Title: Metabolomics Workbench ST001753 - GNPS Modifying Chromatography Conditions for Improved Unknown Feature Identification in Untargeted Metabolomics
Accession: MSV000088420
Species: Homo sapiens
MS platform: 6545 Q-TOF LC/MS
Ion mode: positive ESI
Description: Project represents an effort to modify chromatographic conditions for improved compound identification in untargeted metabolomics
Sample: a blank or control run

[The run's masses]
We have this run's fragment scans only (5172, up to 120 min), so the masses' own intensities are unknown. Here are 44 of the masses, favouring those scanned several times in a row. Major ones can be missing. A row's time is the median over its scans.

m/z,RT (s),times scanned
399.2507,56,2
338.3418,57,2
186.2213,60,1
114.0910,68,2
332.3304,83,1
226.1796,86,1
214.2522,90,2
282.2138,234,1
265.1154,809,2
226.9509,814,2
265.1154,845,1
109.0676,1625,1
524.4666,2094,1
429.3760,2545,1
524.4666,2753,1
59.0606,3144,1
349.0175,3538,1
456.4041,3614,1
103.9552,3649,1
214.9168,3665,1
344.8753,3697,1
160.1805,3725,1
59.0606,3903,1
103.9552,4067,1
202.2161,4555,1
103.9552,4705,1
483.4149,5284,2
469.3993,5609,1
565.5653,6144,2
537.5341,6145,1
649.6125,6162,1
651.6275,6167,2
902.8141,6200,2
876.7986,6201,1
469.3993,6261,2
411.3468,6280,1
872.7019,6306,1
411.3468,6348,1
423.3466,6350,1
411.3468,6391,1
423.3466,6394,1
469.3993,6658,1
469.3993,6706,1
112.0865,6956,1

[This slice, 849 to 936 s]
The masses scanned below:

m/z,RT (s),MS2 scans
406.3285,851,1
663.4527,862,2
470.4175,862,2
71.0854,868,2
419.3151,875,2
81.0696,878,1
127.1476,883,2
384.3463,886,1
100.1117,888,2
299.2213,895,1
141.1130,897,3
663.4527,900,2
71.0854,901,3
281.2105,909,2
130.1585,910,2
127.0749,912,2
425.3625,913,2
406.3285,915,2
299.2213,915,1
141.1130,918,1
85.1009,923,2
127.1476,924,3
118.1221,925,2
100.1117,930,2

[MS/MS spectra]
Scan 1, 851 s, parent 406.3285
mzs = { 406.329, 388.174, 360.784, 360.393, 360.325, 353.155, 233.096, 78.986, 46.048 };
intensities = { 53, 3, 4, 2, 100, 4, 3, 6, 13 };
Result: Mass differences fit CH2O2 to 360.325. Candidate ion formulas, none certain: C25H44NO3+, score 0.50.

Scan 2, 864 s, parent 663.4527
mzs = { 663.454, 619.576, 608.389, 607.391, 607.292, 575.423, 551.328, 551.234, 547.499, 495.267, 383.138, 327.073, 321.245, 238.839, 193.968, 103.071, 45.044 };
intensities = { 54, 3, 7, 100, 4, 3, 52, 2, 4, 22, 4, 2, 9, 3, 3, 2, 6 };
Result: Mass differences fit C4H8 to 607.391. [M+H]+ of C42H63O4P, probably Tris(2,4-di-tert-butylphenyl)phosphate, CC(C)(C)c1ccc(OP(=O)(Oc2ccc(C(C)(C)C)cc2C(C)(C)C)Oc2ccc(C(C)(C)C)cc2C(C)(C)C)c(C(C)(C)C)c1. Confidence 0.75. Likely class: Organic phosphoric acids and derivatives.
Candidates for C42H63O4P [M+H]+, with the chance of each:
  Tris(2,4-di-tert-butylphenyl)phosphate, CC(C)(C)c1ccc(OP(=O)(Oc2ccc(C(C)(C)C)cc2C(C)(C)C)Oc2ccc(C(C)(C)C)cc2C(C)(C)C)c(C(C)(C)C)c1: 0.75
  none of these: 0.25

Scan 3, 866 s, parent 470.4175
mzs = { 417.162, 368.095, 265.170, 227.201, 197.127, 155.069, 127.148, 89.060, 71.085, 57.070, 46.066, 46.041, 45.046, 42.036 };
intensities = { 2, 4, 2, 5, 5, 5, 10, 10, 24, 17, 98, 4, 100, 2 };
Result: By mass alone: 127.148 C9H19+, 89.060 C4H9O2+, 71.085 C5H11+, 57.070 C4H9+, 46.066 C2H8N+.

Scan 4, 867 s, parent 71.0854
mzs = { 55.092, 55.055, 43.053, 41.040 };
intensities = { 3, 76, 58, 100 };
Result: Mass differences fit C2H4 to 43.053. Composition C5H11+; not identified further. This scan alone may not settle the call. Confidence 0.98.

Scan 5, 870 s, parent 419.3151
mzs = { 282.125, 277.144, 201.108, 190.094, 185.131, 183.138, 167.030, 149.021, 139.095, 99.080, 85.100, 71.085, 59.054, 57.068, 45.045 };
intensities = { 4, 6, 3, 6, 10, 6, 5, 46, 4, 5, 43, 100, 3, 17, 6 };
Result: Ion formula probably C26H43O4+. The call may need more than this one scan. Confidence 0.66.
Candidates for C26H42O4 [M+H]+, with the chance of each:
  Diisononyl phthalate, CC(C)CCCCCCOC(=O)c1ccccc1C(=O)OCCCCCCC(C)C: 0.19
  Maxacalcitol, C=C1C(=CC=C2CCCC3(C)C2CCC3C(C)OCCC(C)(C)O)CC(O)CC1O: 0.15
  Bis(3,5,5-trimethylhexyl) phthalate, CC(CCOC(=O)c1ccccc1C(=O)OCCC(C)CC(C)(C)C)CC(C)(C)C: 0.06
  Dinonyl phthalate, CCCCCCCCCOC(=O)c1ccccc1C(=O)OCCCCCCCCC: 0.04
  none of these: 0.56

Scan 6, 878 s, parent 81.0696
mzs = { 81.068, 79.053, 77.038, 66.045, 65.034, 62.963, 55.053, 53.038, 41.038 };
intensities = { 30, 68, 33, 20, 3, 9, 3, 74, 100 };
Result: Mass differences fit C2H4 to 53.038. Ion formula probably C6H9+. May be an in-source fragment. Confidence 0.89.

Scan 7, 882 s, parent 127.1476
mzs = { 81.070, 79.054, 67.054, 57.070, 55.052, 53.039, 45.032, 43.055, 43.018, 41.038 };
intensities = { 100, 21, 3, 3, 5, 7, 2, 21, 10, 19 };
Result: Fragments: 43.055 C3H7+, 41.038 C3H5+. Composition C9H19+; not identified further. Some main peaks are unassigned, so the spectrum may be mixed.

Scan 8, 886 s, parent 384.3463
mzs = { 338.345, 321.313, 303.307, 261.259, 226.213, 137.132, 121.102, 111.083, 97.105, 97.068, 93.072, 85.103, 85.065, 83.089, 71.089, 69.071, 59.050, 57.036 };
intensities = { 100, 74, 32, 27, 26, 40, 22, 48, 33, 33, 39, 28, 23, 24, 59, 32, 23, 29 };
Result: Assigned product ions: 303.307 C22H39+, 137.132 C10H17+. Composition C23H46NO3+; not identified further. Some main peaks are unassigned, so the spectrum may be mixed.

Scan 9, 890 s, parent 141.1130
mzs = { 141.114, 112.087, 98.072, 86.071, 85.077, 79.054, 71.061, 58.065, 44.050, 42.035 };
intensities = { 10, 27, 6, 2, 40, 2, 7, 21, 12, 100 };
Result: Level 2: Methenamine | C6H12N4 | [M+H]+ | C1N2CN3CN1CN(C2)C3. Compound class: Triazinanes.

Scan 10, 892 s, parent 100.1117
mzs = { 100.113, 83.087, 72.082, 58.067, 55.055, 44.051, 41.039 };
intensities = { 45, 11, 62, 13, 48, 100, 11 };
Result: Mass differences fit C2H7N to 55.055, C3H9N to 41.039. Composition C6H14N+; not identified further. This scan alone may not settle the call.

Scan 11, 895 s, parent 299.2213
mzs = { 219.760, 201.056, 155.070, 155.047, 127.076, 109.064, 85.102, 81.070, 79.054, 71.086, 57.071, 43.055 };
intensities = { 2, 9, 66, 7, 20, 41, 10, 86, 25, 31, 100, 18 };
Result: Ion C17H31O4+, likely [M+H]+ of C17H30O4; structure open. Confidence 0.98.
Candidates for C17H30O4 [M+H]+, with the chance of each:
  2-(7-methyloctoxycarbonyl)cyclohexane-1-carboxylic acid, CC(C)CCCCCCOC(=O)C1CCCCC1C(=O)O (in silico): 0.07
  Mono-isononyl-cyclohexane-1,2-dicarboxylate, CCCCC(C)CCCOC(=O)C1CCCCC1C(=O)O: 0.05
  none of these: 0.88

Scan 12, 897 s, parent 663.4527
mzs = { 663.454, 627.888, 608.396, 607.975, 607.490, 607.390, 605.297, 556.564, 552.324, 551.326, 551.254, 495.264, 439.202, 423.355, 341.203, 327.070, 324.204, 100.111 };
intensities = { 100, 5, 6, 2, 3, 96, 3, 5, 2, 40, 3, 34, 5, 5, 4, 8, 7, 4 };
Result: C42H63O4P, seen as [M+H]+; assigned to Tris(2,4-di-tert-butylphenyl)phosphate, CC(C)(C)c1ccc(OP(=O)(Oc2ccc(C(C)(C)C)cc2C(C)(C)C)Oc2ccc(C(C)(C)C)cc2C(C)(C)C)c(C(C)(C)C)c1. Confidence 0.90. Likely class: Organic phosphoric acids and derivatives.
Candidates for C42H63O4P [M+H]+, with the chance of each:
  Tris(2,4-di-tert-butylphenyl)phosphate, CC(C)(C)c1ccc(OP(=O)(Oc2ccc(C(C)(C)C)cc2C(C)(C)C)Oc2ccc(C(C)(C)C)cc2C(C)(C)C)c(C(C)(C)C)c1: 0.90
  none of these: 0.10

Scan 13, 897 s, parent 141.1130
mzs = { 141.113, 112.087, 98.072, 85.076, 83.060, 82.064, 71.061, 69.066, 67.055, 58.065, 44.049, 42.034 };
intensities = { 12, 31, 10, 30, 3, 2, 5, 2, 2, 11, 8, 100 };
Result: C6H12N4, seen as [M+H]+. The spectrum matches Methenamine, C1N2CN3CN1CN(C2)C3 (MSI level 2). Belongs to Triazinanes.

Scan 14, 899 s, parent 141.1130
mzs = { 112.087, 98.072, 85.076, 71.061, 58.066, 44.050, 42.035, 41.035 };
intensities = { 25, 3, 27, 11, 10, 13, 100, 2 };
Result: C6H12N4, seen as [M+H]+. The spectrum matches Methenamine, C1N2CN3CN1CN(C2)C3 (MSI level 2). Class: Triazinanes.

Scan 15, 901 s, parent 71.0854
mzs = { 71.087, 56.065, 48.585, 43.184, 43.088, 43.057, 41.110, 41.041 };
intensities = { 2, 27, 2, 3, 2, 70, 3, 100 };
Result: Composition C5H11+; not identified further. This scan alone may not settle the call. Some main peaks are unassigned, so the spectrum may be mixed.

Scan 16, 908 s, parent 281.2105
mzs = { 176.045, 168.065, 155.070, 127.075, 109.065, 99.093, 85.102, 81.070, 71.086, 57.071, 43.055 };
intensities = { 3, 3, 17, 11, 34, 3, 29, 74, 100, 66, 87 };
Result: Fragments: 71.086 C5H11+, 43.055 C3H7+. Composition C17H29O3+; not identified further. Confidence 0.99.

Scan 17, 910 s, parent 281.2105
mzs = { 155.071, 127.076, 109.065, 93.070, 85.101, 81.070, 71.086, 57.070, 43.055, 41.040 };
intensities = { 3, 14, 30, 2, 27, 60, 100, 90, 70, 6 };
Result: Fragment formulas: 71.086 C5H11+, 57.070 C4H9+. Composition C17H29O3+; not identified further. Confidence 0.99.

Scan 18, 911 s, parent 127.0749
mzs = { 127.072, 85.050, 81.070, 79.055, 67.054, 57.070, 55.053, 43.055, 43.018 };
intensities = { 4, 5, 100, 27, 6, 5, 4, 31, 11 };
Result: Assigned product ions: 81.070 C6H9+, 43.055 C3H7+. Composition C7H11O2+; not identified further. Confidence 1.00.

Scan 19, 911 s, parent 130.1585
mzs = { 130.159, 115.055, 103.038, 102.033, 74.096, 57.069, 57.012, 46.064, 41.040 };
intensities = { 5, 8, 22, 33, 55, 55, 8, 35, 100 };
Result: Assigned ions: 74.096 C4H12N+, 57.069 C4H9+, 41.040 C3H5+. Composition C8H20N+; not identified further. Confidence 0.96. Likely class: Organonitrogen compounds.

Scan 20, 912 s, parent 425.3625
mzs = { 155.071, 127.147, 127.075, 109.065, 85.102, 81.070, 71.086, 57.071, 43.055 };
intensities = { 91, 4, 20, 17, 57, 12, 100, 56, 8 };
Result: [M+H]+ of DINCH (C26H48O4); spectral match. CC(C)CCCCCCOC(=O)C1CCCCC1C(=O)OCCCCCCC(C)C

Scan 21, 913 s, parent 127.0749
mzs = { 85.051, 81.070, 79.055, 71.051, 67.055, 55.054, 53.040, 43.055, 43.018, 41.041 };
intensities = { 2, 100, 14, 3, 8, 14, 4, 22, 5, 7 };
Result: Composition C7H11O2+; not identified further. Confidence 1.00.

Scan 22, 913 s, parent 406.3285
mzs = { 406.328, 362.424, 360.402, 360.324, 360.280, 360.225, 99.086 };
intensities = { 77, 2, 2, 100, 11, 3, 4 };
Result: Mass differences fit CH2O2 to 360.324. Candidate ion formulas, none certain: C25H44NO3+, score 0.60. The first would be C25H43NO3 as [M+H]+.

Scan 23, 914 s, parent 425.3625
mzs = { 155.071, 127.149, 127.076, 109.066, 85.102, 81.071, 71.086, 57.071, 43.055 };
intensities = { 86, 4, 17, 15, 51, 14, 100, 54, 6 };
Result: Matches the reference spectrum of DINCH. Formula C26H48O4, ion [M+H]+, structure CC(C)CCCCCCOC(=O)C1CCCCC1C(=O)OCCCCCCC(C)C.

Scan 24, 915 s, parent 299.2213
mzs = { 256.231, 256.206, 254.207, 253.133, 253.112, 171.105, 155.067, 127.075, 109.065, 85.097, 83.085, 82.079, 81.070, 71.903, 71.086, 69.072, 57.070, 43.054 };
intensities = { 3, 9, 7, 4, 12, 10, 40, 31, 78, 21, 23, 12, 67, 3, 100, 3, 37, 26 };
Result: Fragments: 109.065 C7H9O+, 71.086 C5H11+. Ion C17H31O4+, likely [M+H]+ of C17H30O4; structure open. Confidence 0.97.
Candidates for C17H30O4 [M+H]+, with the chance of each:
  2-(7-methyloctoxycarbonyl)cyclohexane-1-carboxylic acid, CC(C)CCCCCCOC(=O)C1CCCCC1C(=O)O (in silico): 0.07
  Mono-isononyl-cyclohexane-1,2-dicarboxylate, CCCCC(C)CCCOC(=O)C1CCCCC1C(=O)O: 0.05
  none of these: 0.88

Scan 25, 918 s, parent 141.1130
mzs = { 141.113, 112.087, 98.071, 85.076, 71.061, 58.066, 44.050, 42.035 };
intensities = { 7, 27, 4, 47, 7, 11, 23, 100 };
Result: Neutral formula C6H12N4 ([M+H]+); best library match Methenamine, SMILES C1N2CN3CN1CN(C2)C3. (Organoheterocyclic compounds > Triazinanes)

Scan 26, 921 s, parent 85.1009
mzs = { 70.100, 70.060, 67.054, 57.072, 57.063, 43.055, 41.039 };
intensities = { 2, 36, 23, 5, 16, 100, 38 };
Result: Composition C6H13+; not identified further. Another ion of the same compound would help confirm this. Confidence 0.97.

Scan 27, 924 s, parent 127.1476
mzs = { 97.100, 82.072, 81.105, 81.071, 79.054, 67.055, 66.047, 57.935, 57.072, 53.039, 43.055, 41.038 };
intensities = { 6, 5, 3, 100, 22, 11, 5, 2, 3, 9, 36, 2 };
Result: Composition C9H19+; not identified further. Some main peaks are unassigned, so the spectrum may be mixed.

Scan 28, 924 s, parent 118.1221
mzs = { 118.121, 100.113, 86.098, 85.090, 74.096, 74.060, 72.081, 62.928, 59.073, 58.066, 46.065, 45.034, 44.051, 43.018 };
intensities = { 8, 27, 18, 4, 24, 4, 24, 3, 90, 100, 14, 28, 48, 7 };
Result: Fragments: 58.066 C3H8N+, 44.051 C2H6N+. Tentative: N,N-Diethylethanolamine (C6H15NO, [M+H]+), CCN(CC)CCO, or a close isomer. Belongs to Organic nitrogen compounds / Organonitrogen compounds.

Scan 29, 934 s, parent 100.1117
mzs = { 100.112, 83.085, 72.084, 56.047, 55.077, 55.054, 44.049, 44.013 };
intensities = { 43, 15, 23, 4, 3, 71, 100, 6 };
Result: Mass differences fit NH3 to 83.085, C2H7N to 55.054, C4H8 to 44.049. Fragment formulas: 83.085 C6H11+, 55.054 C4H7+, 44.049 C2H6N+. Ion C6H14N+, likely [M+H]+ of C6H13N; structure open. Confidence 0.89.

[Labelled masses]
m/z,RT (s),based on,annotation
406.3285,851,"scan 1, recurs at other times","unlabelled (perhaps background, or a peak's tail)"
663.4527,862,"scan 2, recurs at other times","likely Tris(2,4-di-tert-butylphenyl)phosphate, C42H63O4P [M+H]+, usually a lab contaminant (perhaps background, or a peak's tail)"
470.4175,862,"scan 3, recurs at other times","unlabelled (perhaps background, or a peak's tail)"
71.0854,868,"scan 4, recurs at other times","probably C5H11+ (perhaps background, or a peak's tail)"
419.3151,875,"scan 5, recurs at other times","tentatively C26H43O4+ (perhaps background, or a peak's tail)"
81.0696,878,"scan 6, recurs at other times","tentatively C6H9+ (perhaps background, or a peak's tail)"
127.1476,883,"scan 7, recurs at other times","probably C9H19+ (the spectrum may be mixed) (perhaps background, or a peak's tail)"
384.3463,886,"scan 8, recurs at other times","probably C23H46NO3+ (the spectrum may be mixed) (perhaps background, or a peak's tail)"
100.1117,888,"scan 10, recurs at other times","probably C6H14N+ (perhaps background, or a peak's tail)"
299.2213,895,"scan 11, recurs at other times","probably C17H30O4 [M+H]+ (perhaps background, or a peak's tail)"
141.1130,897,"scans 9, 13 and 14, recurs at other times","putatively Methenamine, C6H12N4 [M+H]+, usually a lab contaminant (perhaps background, or a peak's tail)"
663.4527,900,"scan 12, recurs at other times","Tris(2,4-di-tert-butylphenyl)phosphate, C42H63O4P [M+H]+, usually a lab contaminant (perhaps background, or a peak's tail)"
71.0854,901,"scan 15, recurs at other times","probably C5H11+ (the spectrum may be mixed) (perhaps background, or a peak's tail)"
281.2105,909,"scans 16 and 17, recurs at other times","C17H29O3+ (perhaps background, or a peak's tail)"
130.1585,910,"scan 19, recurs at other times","C8H20N+ (perhaps background, or a peak's tail)"
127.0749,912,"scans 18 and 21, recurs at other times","C7H11O2+ (perhaps background, or a peak's tail)"
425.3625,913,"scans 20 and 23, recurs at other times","putatively DINCH, C26H48O4 [M+H]+, usually a lab contaminant (perhaps background, or a peak's tail)"
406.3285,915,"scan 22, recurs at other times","unlabelled (perhaps background, or a peak's tail)"
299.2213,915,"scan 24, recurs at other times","probably C17H30O4 [M+H]+ (perhaps background, or a peak's tail)"
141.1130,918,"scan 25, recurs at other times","putatively Methenamine, C6H12N4 [M+H]+, usually a lab contaminant (perhaps background, or a peak's tail)"
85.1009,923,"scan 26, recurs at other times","probably C6H13+ (perhaps background, or a peak's tail)"
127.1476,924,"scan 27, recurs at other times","probably C9H19+ (the spectrum may be mixed) (perhaps background, or a peak's tail)"
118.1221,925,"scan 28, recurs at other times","tentatively N,N-Diethylethanolamine or an isomer, C6H15NO [M+H]+, usually a lab contaminant (perhaps background, or a peak's tail)"
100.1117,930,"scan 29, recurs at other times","probably C6H13N [M+H]+ (perhaps background, or a peak's tail)"